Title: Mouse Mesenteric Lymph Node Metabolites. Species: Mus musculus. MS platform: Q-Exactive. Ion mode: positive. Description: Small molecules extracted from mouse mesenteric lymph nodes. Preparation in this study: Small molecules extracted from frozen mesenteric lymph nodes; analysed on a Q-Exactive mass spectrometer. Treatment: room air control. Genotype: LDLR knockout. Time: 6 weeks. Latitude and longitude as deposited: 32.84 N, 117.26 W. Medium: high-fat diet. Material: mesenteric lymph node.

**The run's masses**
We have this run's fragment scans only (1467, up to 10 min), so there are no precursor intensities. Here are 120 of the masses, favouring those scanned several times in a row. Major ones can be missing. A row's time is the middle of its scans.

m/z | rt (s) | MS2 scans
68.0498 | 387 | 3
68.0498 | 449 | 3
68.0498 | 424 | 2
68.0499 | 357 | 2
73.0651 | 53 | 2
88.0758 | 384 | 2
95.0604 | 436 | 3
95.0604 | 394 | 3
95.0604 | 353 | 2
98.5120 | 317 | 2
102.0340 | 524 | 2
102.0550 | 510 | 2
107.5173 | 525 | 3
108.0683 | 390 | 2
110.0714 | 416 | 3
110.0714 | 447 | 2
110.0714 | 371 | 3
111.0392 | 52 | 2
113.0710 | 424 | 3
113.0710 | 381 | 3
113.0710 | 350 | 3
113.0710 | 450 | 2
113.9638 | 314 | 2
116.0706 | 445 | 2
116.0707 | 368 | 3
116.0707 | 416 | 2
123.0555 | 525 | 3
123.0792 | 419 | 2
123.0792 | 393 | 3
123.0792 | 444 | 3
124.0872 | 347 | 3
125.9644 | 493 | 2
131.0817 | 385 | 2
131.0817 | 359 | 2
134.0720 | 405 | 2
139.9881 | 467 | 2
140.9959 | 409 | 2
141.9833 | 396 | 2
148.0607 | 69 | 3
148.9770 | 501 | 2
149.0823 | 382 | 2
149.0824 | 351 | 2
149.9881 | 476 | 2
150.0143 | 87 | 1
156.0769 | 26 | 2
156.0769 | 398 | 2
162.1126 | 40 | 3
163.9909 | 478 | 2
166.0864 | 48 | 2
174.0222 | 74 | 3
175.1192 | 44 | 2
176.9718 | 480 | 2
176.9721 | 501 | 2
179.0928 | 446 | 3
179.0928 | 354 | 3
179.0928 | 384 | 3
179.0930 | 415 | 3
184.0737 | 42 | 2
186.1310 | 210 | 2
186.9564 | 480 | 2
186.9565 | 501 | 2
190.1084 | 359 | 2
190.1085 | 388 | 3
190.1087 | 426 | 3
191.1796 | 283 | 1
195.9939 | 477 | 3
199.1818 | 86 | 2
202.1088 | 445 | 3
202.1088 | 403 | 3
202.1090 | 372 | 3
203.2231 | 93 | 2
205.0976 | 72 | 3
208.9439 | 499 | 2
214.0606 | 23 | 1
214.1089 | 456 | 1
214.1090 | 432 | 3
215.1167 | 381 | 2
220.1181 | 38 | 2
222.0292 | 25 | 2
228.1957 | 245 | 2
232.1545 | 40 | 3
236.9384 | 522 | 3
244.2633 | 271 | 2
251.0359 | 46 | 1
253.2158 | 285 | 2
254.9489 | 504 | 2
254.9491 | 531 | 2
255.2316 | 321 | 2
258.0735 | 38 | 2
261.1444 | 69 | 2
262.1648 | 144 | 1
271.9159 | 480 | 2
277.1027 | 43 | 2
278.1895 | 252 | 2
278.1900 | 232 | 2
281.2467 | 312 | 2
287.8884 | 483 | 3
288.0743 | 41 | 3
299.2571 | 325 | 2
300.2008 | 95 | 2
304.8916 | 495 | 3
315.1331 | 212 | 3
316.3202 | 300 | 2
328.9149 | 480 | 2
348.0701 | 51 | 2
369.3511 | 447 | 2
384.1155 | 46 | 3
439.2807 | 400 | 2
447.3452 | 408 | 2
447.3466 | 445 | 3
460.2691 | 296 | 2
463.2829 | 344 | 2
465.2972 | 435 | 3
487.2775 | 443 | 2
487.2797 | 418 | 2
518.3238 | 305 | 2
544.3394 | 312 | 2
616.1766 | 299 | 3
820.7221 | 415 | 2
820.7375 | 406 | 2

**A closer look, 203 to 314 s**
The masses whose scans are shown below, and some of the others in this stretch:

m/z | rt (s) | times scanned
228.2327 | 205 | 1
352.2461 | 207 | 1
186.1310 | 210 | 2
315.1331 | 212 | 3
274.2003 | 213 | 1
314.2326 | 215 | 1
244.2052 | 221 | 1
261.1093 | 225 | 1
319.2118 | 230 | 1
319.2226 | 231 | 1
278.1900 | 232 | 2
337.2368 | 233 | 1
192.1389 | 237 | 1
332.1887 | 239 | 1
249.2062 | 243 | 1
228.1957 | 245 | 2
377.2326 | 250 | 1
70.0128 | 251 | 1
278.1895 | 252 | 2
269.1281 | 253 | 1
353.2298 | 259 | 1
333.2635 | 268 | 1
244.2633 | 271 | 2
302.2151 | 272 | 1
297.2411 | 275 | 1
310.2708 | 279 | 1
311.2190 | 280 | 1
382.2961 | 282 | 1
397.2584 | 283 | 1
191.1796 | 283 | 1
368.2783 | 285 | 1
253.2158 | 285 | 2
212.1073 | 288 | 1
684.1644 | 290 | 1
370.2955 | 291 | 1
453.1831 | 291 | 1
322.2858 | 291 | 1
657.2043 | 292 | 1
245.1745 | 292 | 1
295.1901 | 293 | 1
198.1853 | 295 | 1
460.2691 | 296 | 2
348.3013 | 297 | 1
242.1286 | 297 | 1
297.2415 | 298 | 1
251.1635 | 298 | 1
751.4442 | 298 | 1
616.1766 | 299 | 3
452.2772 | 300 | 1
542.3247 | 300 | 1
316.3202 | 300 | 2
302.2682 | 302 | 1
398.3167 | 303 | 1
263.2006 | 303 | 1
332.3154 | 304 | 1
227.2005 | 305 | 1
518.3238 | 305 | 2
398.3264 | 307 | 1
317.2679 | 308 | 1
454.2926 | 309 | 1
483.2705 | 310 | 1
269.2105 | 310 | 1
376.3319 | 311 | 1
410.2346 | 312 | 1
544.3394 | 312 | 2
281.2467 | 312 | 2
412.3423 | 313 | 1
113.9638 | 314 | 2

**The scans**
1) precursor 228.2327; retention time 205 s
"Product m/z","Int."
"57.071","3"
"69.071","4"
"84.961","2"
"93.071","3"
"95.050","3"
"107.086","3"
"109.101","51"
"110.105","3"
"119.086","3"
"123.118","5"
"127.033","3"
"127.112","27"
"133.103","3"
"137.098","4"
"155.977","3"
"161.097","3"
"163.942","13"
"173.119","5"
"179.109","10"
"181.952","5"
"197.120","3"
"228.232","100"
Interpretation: Composition C14H30NO+; not identified further. Estimated probability 0.91.
Peak formulas, by exact mass:
- 57.071 C4H9+
- 69.071 C5H9+
- 93.071 C7H9+
- 107.086 C8H11+
- 109.101 C8H13+
- 123.118 C9H15+
- 127.112 C8H15O+
- 228.232 C14H30NO+ precursor

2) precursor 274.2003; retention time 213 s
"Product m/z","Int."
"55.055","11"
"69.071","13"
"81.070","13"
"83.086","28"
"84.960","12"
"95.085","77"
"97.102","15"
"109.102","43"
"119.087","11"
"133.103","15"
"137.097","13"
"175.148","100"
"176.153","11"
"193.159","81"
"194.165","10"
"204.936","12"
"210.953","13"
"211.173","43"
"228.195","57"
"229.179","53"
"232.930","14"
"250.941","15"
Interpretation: Composition C14H28NO4+; not identified further. Estimated probability 1.00.
Peak formulas, by exact mass:
- 55.055 C4H7+
- 69.071 C5H9+
- 81.070 C6H9+
- 83.086 C6H11+
- 95.085 C7H11+
- 97.102 C7H13+
- 109.102 C8H13+
- 119.087 C9H11+
- 137.097 C9H13O+
- 175.148 C13H19+
- 193.159 C13H21O+
- 228.195 C13H26NO2+ loss of CH2O2
- 229.179 C13H25O3+ loss of CH3NO

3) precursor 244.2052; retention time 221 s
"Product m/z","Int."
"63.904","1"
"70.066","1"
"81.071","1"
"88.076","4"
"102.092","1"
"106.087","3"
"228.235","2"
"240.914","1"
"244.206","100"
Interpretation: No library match. Formula: undetermined. Low-mass fragments fit 81.071 C6H9+, 70.066 C4H8N+. Commonly read as 70.066 (proline immonium), though other structures fit.

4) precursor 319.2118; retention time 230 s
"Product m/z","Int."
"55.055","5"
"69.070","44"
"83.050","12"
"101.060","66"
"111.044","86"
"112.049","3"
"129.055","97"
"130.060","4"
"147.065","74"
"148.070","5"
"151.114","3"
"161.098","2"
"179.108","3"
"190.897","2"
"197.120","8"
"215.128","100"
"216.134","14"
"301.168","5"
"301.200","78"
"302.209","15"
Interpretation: Likely formula C16H30O6 ([M+H]+, ion C16H31O6+). Estimated probability 0.99. Class: Fatty Acyls.
Ranked candidates for C16H30O6 [M+H]+:
- bis(3-hydroxy-2,2-dimethylpropyl) hexanedioate, CC(C)(CO)COC(=O)CCCCC(=O)OCC(C)(C)CO: 0.21
- bis(5-hydroxypentyl) hexanedioate, O=C(CCCCC(=O)OCCCCCO)OCCCCCO: 0.05
- not listed: 0.74
Peak formulas, by exact mass:
- 55.055 C4H7+
- 69.070 C5H9+
- 83.050 C5H7O+
- 101.060 C5H9O2+
- 111.044 C6H7O2+
- 129.055 C6H9O3+
- 147.065 C6H11O4+
- 215.128 C11H19O4+
- 301.200 C16H29O5+ loss of H2O

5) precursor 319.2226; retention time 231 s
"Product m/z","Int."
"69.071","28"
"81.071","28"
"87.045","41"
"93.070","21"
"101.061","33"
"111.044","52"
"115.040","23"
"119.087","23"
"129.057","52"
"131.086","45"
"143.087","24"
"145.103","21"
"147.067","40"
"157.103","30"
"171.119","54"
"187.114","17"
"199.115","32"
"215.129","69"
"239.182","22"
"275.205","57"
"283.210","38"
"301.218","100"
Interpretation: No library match. Formula: undetermined. Low-mass fragments fit 131.086 C10H11+, 119.087 C9H11+, 101.061 C5H9O2+, 93.070 C7H9+, 87.045 C4H7O2+, 81.071 C6H9+, 69.071 C5H9+.

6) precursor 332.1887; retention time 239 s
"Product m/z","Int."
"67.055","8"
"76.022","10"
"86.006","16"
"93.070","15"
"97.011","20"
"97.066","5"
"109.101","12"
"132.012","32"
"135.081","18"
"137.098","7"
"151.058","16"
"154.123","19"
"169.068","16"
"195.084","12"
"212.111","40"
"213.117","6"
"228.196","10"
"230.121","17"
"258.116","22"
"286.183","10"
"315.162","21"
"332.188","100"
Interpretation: Likely formula C16H29NO4S ([M+H]+, ion C16H30NO4S+). Estimated probability 0.83. Class: Carboxylic acids and derivatives.
Ranked candidates for C16H29NO4S [M+H]+:
- CCCCOC(=O)CCCCCCCC1NC(C(=O)O)CS1 (in silico): 0.15
- not listed: 0.85
Peak formulas, by exact mass:
- 67.055 C5H7+
- 76.022 C2H6NS+
- 86.006 C3H4NS+
- 93.070 C7H9+
- 97.011 C5H5S+
- 97.066 C6H9O+
- 109.101 C8H13+
- 132.012 C4H6NO2S+
- 135.081 C9H11O+
- 151.058 C9H11S+
- 154.123 C9H16NO+
- 169.068 C9H13OS+
- 212.111 C11H18NOS+
- 228.196 C13H26NO2+
- 230.121 C11H20NO2S+
- 258.116 C12H20NO3S+ loss of C4H10O
- 286.183 C15H28NO2S+ loss of CH2O2
- 315.162 C16H27O4S+ loss of NH3
- 332.188 C16H30NO4S+ precursor

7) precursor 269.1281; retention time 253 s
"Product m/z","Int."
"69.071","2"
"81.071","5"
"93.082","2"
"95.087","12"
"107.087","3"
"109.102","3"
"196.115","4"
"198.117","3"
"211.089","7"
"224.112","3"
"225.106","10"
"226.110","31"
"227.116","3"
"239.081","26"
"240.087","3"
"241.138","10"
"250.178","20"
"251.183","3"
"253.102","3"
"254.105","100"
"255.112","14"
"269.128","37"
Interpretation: Likely formula C16H16N2O2 ([M+H]+, ion C16H17N2O2+). Estimated probability 0.91.
Ranked candidates for C16H16N2O2 [M+H]+:
- C=C1C=C(C)c2cc3c(C)cc(O)nc3c(O)c2N1C: 0.15
- CC1=CC(C)N2C(=O)C3=C4C(C)=CC(C)N4C(=O)C3=C12: 0.08
- CC1=C(C)CC2=C(C1)C(=O)c1nc(C)c(C)nc1C2=O: 0.08
- CC1(C)C(=O)Nc2cc3c4c([nH]c3cc21)C(=O)CCC4 (in silico): 0.03
- not listed: 0.66
Peak formulas, by exact mass:
- 81.071 C6H9+
- 95.087 C7H11+
- 226.110 C14H14N2O+•
- 239.081 C14H11N2O2+ loss of C2H6
- 254.105 C15H14N2O2+•
- 255.112 C15H15N2O2+ loss of CH2
- 269.128 C16H17N2O2+ precursor

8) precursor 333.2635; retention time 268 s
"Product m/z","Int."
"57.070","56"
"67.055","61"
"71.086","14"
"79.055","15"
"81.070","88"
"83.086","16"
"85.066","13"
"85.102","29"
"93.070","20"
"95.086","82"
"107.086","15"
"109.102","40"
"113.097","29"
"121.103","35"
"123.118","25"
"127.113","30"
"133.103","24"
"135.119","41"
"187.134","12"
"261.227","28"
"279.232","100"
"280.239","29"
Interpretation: Likely formula C18H36O5 ([M+H]+, ion C18H37O5+). Estimated probability 0.96.
Ranked candidates for C18H36O5 [M+H]+:
- CCCCCC(O)C(O)CC(O)CCCCCCCCC(=O)O (in silico): 0.05
- 9,10,13-trihydroxystearic acid, CCCCCC(O)CCC(O)C(O)CCCCCCCC(=O)O: 0.04
- 9,12,13-trihydroxyoctadecanoic acid, CCCCCC(O)C(O)CCC(O)CCCCCCCC(=O)O (in silico): 0.03
- not listed: 0.88
Peak formulas, by exact mass:
- 57.070 C4H9+
- 67.055 C5H7+
- 71.086 C5H11+
- 79.055 C6H7+
- 81.070 C6H9+
- 83.086 C6H11+
- 85.066 C5H9O+
- 85.102 C6H13+
- 93.070 C7H9+
- 95.086 C7H11+
- 107.086 C8H11+
- 109.102 C8H13+
- 113.097 C7H13O+
- 121.103 C9H13+
- 123.118 C9H15+
- 187.134 C10H19O3+
- 279.232 C18H31O2+ loss of 3 H2O

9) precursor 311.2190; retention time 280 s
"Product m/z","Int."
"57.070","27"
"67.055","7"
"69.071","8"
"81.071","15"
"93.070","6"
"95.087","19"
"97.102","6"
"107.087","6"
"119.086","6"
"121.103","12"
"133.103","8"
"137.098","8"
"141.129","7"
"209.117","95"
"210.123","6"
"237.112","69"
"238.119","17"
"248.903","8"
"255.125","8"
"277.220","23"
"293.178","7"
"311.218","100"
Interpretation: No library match. Formula: undetermined. Low-mass fragments fit 141.129 C9H17O+, 107.087 C8H11+, 97.102 C7H13+, 95.087 C7H11+, 93.070 C7H9+, 81.071 C6H9+, 69.071 C5H9+, 67.055 C5H7+, 57.070 C4H9+.

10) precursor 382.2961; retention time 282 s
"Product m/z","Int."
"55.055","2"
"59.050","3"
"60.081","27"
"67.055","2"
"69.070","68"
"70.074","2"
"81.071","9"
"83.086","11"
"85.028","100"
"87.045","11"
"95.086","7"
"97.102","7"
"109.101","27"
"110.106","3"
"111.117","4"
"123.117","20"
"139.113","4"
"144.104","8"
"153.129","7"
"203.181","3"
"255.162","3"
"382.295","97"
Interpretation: Composition C22H40NO4+; not identified further. Estimated probability 1.00.
Peak formulas, by exact mass:
- 60.081 C3H10N+
- 69.070 C5H9+
- 81.071 C6H9+
- 83.086 C6H11+
- 85.028 C4H5O2+
- 87.045 C4H7O2+
- 95.086 C7H11+
- 97.102 C7H13+
- 109.101 C8H13+
- 123.117 C9H15+
- 382.295 C22H40NO4+ precursor

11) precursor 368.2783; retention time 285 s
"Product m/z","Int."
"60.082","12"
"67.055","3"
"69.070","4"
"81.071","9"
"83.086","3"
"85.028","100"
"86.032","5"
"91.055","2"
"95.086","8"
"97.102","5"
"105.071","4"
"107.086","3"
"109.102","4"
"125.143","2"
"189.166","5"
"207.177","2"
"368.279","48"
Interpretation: Composition C21H38NO4+; not identified further. Estimated probability 1.00. Class: Fatty Acyls.
Peak formulas, by exact mass:
- 60.082 C3H10N+
- 69.070 C5H9+
- 81.071 C6H9+
- 85.028 C4H5O2+
- 95.086 C7H11+
- 97.102 C7H13+
- 105.071 C8H9+
- 109.102 C8H13+
- 368.279 C21H38NO4+ precursor

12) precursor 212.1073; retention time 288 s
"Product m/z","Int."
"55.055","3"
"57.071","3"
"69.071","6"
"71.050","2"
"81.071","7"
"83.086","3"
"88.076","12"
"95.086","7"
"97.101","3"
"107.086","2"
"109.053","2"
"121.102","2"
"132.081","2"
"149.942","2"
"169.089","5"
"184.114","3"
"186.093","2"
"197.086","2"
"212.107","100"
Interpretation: C14H14NO+ fits the precursor's mass; [M+H]+ of C14H13NO. Structure not assigned.
Peak formulas, by exact mass:
- 55.055 C4H7+
- 57.071 C4H9+
- 69.071 C5H9+
- 71.050 C4H7O+
- 81.071 C6H9+
- 107.086 C8H11+
- 109.053 C6H7NO+•
- 132.081 C9H10N+ loss of C5H4O
- 169.089 C12H11N+•
- 186.093 C12H12NO+ loss of C2H2
- 212.107 C14H14NO+ precursor

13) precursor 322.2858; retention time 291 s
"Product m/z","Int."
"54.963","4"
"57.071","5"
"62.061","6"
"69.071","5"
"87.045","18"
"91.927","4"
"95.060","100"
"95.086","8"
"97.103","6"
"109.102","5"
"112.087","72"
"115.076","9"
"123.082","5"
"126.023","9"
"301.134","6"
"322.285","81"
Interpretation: Likely formula C19H35N3O ([M+H]+, ion C19H36N3O+). Estimated probability 0.95. Class: Fatty Acyls.
Ranked candidates for C19H35N3O [M+H]+:
- histamine-C14:0, CCCCCCCCCCCCCC(=O)NCCc1ncc[nH]1: 0.17
- not listed: 0.83
Peak formulas, by exact mass:
- 57.071 C4H9+
- 62.061 C2H8NO+
- 69.071 C5H9+
- 95.060 C5H7N2+
- 95.086 C7H11+
- 109.102 C8H13+
- 112.087 C5H10N3+
- 322.285 C19H36N3O+ precursor

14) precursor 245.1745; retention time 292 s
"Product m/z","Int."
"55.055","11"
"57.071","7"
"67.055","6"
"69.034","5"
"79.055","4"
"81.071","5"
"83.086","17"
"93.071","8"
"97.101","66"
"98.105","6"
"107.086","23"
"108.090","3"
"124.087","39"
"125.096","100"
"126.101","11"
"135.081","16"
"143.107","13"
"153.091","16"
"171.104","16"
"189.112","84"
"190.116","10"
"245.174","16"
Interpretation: Likely formula C13H24O4 ([M+H]+, ion C13H25O4+). Estimated probability 0.98. Class: Fatty Acyls.
Ranked candidates for C13H24O4 [M+H]+:
- 9-butoxy-9-oxononanoic acid, CCCCOC(=O)CCCCCCCC(=O)O (in silico): 0.16
- not listed: 0.84
Peak formulas, by exact mass:
- 55.055 C4H7+
- 57.071 C4H9+
- 67.055 C5H7+
- 69.034 C4H5O+
- 81.071 C6H9+
- 83.086 C6H11+
- 93.071 C7H9+
- 97.101 C7H13+
- 107.086 C8H11+
- 125.096 C8H13O+
- 143.107 C8H15O2+
- 189.112 C9H17O4+ loss of C4H8
- 245.174 C13H25O4+ precursor

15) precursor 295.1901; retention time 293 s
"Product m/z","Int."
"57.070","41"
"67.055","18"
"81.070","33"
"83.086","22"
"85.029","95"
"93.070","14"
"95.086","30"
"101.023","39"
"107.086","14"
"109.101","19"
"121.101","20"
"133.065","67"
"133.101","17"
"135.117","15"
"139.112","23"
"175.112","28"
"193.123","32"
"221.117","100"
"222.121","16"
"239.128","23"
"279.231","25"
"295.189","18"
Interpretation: Composition C17H27O4+; not identified further. Estimated probability 0.99.
Peak formulas, by exact mass:
- 57.070 C4H9+
- 67.055 C5H7+
- 81.070 C6H9+
- 83.086 C6H11+
- 85.029 C4H5O2+
- 93.070 C7H9+
- 95.086 C7H11+
- 101.023 C4H5O3+
- 107.086 C8H11+
- 109.101 C8H13+
- 121.101 C9H13+
- 133.065 C9H9O+
- 133.101 C10H13+
- 135.117 C10H15+
- 139.112 C9H15O+
- 175.112 C12H15O+
- 193.123 C12H17O2+
- 221.117 C13H17O3+ loss of C4H10O
- 239.128 C13H19O4+ loss of C4H8
- 295.189 C17H27O4+ precursor

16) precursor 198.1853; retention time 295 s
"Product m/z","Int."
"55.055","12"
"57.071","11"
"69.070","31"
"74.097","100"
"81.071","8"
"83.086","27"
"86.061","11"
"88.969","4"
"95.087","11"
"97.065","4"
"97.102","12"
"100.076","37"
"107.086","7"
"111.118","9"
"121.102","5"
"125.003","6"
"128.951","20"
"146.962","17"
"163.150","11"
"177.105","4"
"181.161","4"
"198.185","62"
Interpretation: Composition C12H24NO+; not identified further. Estimated probability 1.00.
Peak formulas, by exact mass:
- 55.055 C4H7+
- 57.071 C4H9+
- 69.070 C5H9+
- 74.097 C4H12N+
- 81.071 C6H9+
- 83.086 C6H11+
- 86.061 C4H8NO+
- 95.087 C7H11+
- 97.102 C7H13+
- 100.076 C5H10NO+ loss of C7H14
- 107.086 C8H11+
- 111.118 C8H15+ loss of C4H9NO
- 121.102 C9H13+
- 198.185 C12H24NO+ precursor

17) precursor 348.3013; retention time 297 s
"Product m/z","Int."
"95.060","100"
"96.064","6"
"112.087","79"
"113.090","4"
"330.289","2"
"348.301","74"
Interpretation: Likely formula C21H37N3O ([M+H]+, ion C21H38N3O+). Estimated probability 0.98. Class: Fatty Acyls.
Peak formulas, by exact mass:
- 95.060 C5H7N2+
- 112.087 C5H10N3+
- 348.301 C21H38N3O+ precursor

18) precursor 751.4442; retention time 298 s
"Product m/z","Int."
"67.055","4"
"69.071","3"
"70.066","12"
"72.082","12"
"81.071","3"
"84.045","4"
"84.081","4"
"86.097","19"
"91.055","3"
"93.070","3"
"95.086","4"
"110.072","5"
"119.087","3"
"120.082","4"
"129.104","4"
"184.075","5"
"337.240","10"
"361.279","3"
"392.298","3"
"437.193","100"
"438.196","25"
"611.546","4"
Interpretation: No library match. Formula: undetermined. Low-mass fragments fit 86.097 C5H12N+, 72.082 C4H10N+, 70.066 C4H8N+.

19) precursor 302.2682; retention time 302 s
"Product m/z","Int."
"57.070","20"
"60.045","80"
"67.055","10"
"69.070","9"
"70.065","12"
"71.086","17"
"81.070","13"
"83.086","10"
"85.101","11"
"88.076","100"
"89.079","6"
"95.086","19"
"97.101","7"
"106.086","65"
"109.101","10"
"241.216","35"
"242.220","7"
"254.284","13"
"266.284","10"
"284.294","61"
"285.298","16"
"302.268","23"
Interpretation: Likely formula C17H35NO3 ([M+H]+, ion C17H36NO3+). Estimated probability 0.96. Class: Fatty Acyls.
Ranked candidates for C17H35NO3 [M+H]+:
- N,N-bis(2-hydroxyethyl)tridecanamide, CCCCCCCCCCCCC(=O)N(CCO)CCO: 0.33
- not listed: 0.67
Peak formulas, by exact mass:
- 57.070 C4H9+
- 60.045 C2H6NO+
- 67.055 C5H7+
- 69.070 C5H9+
- 70.065 C4H8N+
- 71.086 C5H11+
- 81.070 C6H9+
- 83.086 C6H11+
- 85.101 C6H13+
- 88.076 C4H10NO+
- 95.086 C7H11+
- 97.101 C7H13+
- 106.086 C4H12NO2+
- 109.101 C8H13+
- 241.216 C15H29O2+ loss of C2H7NO
- 302.268 C17H36NO3+ precursor

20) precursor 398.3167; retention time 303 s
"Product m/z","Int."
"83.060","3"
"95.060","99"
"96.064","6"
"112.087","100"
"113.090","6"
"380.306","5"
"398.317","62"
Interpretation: Likely formula C25H39N3O ([M+H]+, ion C25H40N3O+). Estimated probability 0.95. Class: Fatty Acyls.
Peak formulas, by exact mass:
- 95.060 C5H7N2+
- 112.087 C5H10N3+
- 380.306 C25H38N3+ loss of H2O
- 398.317 C25H40N3O+ precursor

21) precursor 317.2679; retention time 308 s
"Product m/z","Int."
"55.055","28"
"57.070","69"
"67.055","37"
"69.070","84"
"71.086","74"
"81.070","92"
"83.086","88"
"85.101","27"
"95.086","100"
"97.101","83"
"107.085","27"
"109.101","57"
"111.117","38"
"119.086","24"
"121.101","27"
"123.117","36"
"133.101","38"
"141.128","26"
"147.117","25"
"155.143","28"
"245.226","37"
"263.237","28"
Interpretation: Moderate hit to 9,10-Dihydroxystearic acid, CCCCCCCCC(O)C(O)CCCCCCCC(=O)O; C18H36O4 as [M+H]+. The formula is firmer than the structure. Shorthand FA 18:0;O2. Chain, branch and double-bond positions are not determined.
Peak formulas, by exact mass:
- 55.055 C4H7+
- 57.070 C4H9+
- 67.055 C5H7+
- 69.070 C5H9+
- 71.086 C5H11+
- 81.070 C6H9+
- 83.086 C6H11+
- 95.086 C7H11+
- 97.101 C7H13+
- 109.101 C8H13+
- 263.237 C18H31O+ loss of 3 H2O

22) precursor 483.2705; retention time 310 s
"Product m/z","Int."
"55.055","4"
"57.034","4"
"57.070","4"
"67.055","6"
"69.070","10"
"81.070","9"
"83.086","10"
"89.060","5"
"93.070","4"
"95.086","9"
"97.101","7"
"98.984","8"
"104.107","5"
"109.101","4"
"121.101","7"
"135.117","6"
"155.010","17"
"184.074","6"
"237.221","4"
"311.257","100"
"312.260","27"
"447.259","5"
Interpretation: Likely formula C22H43O9P ([M+H]+, ion C22H44O9P+). Estimated probability 0.91. Class: Glycerophospholipids.
Peak formulas, by exact mass:
- 57.070 C4H9+
- 67.055 C5H7+
- 69.070 C5H9+
- 81.070 C6H9+
- 83.086 C6H11+
- 89.060 C4H9O2+
- 95.086 C7H11+
- 97.101 C7H13+
- 98.984 H4O4P+
- 121.101 C9H13+
- 135.117 C10H15+
- 155.010 C3H8O5P+
- 237.221 C16H29O+
- 311.257 C19H35O3+

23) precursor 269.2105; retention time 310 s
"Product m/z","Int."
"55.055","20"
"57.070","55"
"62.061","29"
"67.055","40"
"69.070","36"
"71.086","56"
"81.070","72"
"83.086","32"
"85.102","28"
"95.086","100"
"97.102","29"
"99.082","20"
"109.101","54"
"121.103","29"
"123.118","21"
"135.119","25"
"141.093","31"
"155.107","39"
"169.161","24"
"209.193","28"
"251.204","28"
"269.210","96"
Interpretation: Composition C16H29O3+; not identified further. Estimated probability 1.00.
Peak formulas, by exact mass:
- 55.055 C4H7+
- 57.070 C4H9+
- 67.055 C5H7+
- 69.070 C5H9+
- 71.086 C5H11+
- 81.070 C6H9+
- 83.086 C6H11+
- 85.102 C6H13+
- 95.086 C7H11+
- 97.102 C7H13+
- 99.082 C6H11O+
- 109.101 C8H13+
- 155.107 C9H15O2+
- 269.210 C16H29O3+ precursor

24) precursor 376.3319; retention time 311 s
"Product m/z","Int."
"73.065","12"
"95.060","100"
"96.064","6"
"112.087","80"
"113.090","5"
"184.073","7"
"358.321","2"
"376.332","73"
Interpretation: Likely formula C23H41N3O ([M+H]+, ion C23H42N3O+). Estimated probability 0.97. Class: Fatty Acyls.
Peak formulas, by exact mass:
- 73.065 C4H9O+
- 95.060 C5H7N2+
- 112.087 C5H10N3+
- 376.332 C23H42N3O+ precursor

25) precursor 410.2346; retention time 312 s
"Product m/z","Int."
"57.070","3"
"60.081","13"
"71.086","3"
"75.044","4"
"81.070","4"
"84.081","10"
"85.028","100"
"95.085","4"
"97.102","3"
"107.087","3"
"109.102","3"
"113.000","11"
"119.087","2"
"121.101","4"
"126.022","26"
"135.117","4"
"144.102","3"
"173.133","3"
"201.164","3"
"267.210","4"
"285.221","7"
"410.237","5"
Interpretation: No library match. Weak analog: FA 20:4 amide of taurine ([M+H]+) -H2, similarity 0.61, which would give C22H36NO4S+. Tentative formulas, best first: C22H36NO4S+ 0.47. Low-mass fragments fit 85.028 C4H5O2+, 84.081 C5H10N+, 60.081 C3H10N+. Commonly read as 85.028 (the acylcarnitine marker), though other structures fit.

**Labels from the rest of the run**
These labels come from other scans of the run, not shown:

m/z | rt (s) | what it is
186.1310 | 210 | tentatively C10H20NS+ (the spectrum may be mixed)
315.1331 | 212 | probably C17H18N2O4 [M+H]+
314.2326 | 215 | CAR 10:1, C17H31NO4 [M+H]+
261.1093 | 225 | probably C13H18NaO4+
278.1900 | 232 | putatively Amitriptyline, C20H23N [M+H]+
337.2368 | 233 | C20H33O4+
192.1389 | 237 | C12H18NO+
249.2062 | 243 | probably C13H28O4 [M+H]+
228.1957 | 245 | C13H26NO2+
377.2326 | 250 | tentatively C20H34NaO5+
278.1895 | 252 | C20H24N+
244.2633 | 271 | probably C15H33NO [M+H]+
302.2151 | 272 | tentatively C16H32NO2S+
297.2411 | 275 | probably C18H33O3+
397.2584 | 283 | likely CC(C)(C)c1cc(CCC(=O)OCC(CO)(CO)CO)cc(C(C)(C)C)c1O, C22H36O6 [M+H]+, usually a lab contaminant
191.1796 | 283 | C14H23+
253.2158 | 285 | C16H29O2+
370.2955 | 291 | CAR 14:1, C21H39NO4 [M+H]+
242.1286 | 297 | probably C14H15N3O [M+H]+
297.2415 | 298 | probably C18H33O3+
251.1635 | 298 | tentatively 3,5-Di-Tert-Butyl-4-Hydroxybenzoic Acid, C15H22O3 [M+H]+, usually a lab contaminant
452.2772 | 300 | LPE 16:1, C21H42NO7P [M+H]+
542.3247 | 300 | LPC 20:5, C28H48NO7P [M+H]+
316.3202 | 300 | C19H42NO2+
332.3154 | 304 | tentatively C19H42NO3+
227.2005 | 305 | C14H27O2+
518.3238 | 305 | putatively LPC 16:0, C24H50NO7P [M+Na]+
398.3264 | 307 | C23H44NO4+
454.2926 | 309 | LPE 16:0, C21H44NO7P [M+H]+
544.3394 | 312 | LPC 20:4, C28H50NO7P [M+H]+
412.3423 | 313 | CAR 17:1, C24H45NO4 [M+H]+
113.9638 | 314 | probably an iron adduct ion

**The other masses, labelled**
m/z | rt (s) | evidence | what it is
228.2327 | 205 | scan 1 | C14H30NO+
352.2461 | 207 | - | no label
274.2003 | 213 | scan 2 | C14H28NO4+
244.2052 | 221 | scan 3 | no label
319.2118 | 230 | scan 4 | probably C16H30O6 [M+H]+
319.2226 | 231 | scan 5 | no label
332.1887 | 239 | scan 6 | probably C16H29NO4S [M+H]+
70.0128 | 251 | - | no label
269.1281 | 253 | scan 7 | probably C16H16N2O2 [M+H]+
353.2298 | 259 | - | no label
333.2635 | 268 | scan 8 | probably C18H36O5 [M+H]+
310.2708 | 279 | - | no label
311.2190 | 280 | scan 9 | no label
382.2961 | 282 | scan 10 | C22H40NO4+
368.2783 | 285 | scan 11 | C21H38NO4+
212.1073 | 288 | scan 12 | probably C14H13NO [M+H]+
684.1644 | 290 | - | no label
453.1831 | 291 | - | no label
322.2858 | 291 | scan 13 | probably C19H35N3O [M+H]+
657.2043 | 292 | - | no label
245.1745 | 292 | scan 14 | probably C13H24O4 [M+H]+
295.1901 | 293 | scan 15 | C17H27O4+
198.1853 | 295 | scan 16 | C12H24NO+
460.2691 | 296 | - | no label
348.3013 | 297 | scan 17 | probably C21H37N3O [M+H]+
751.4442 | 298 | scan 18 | no label
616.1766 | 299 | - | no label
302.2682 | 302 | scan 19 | probably C17H35NO3 [M+H]+
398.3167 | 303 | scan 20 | probably C25H39N3O [M+H]+
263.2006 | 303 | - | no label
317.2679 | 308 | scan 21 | tentatively 9,10-Dihydroxystearic acid or an isomer, C18H36O4 [M+H]+
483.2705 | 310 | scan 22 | probably C22H43O9P [M+H]+
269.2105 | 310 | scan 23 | C16H29O3+
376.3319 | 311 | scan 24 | probably C23H41N3O [M+H]+
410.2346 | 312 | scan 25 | no label
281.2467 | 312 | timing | probably [M+H-2H2O]+ of the molecule that gives 317.2679 (tentatively 9,10-Dihydroxystearic acid or an isomer)

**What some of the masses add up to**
- At 308 s, 2 masses probably come from one molecule, tentatively 9,10-Dihydroxystearic acid or an isomer (C18H36O4): 317.2679 [M+H]+ and 281.2467 [M+H-2H2O]+.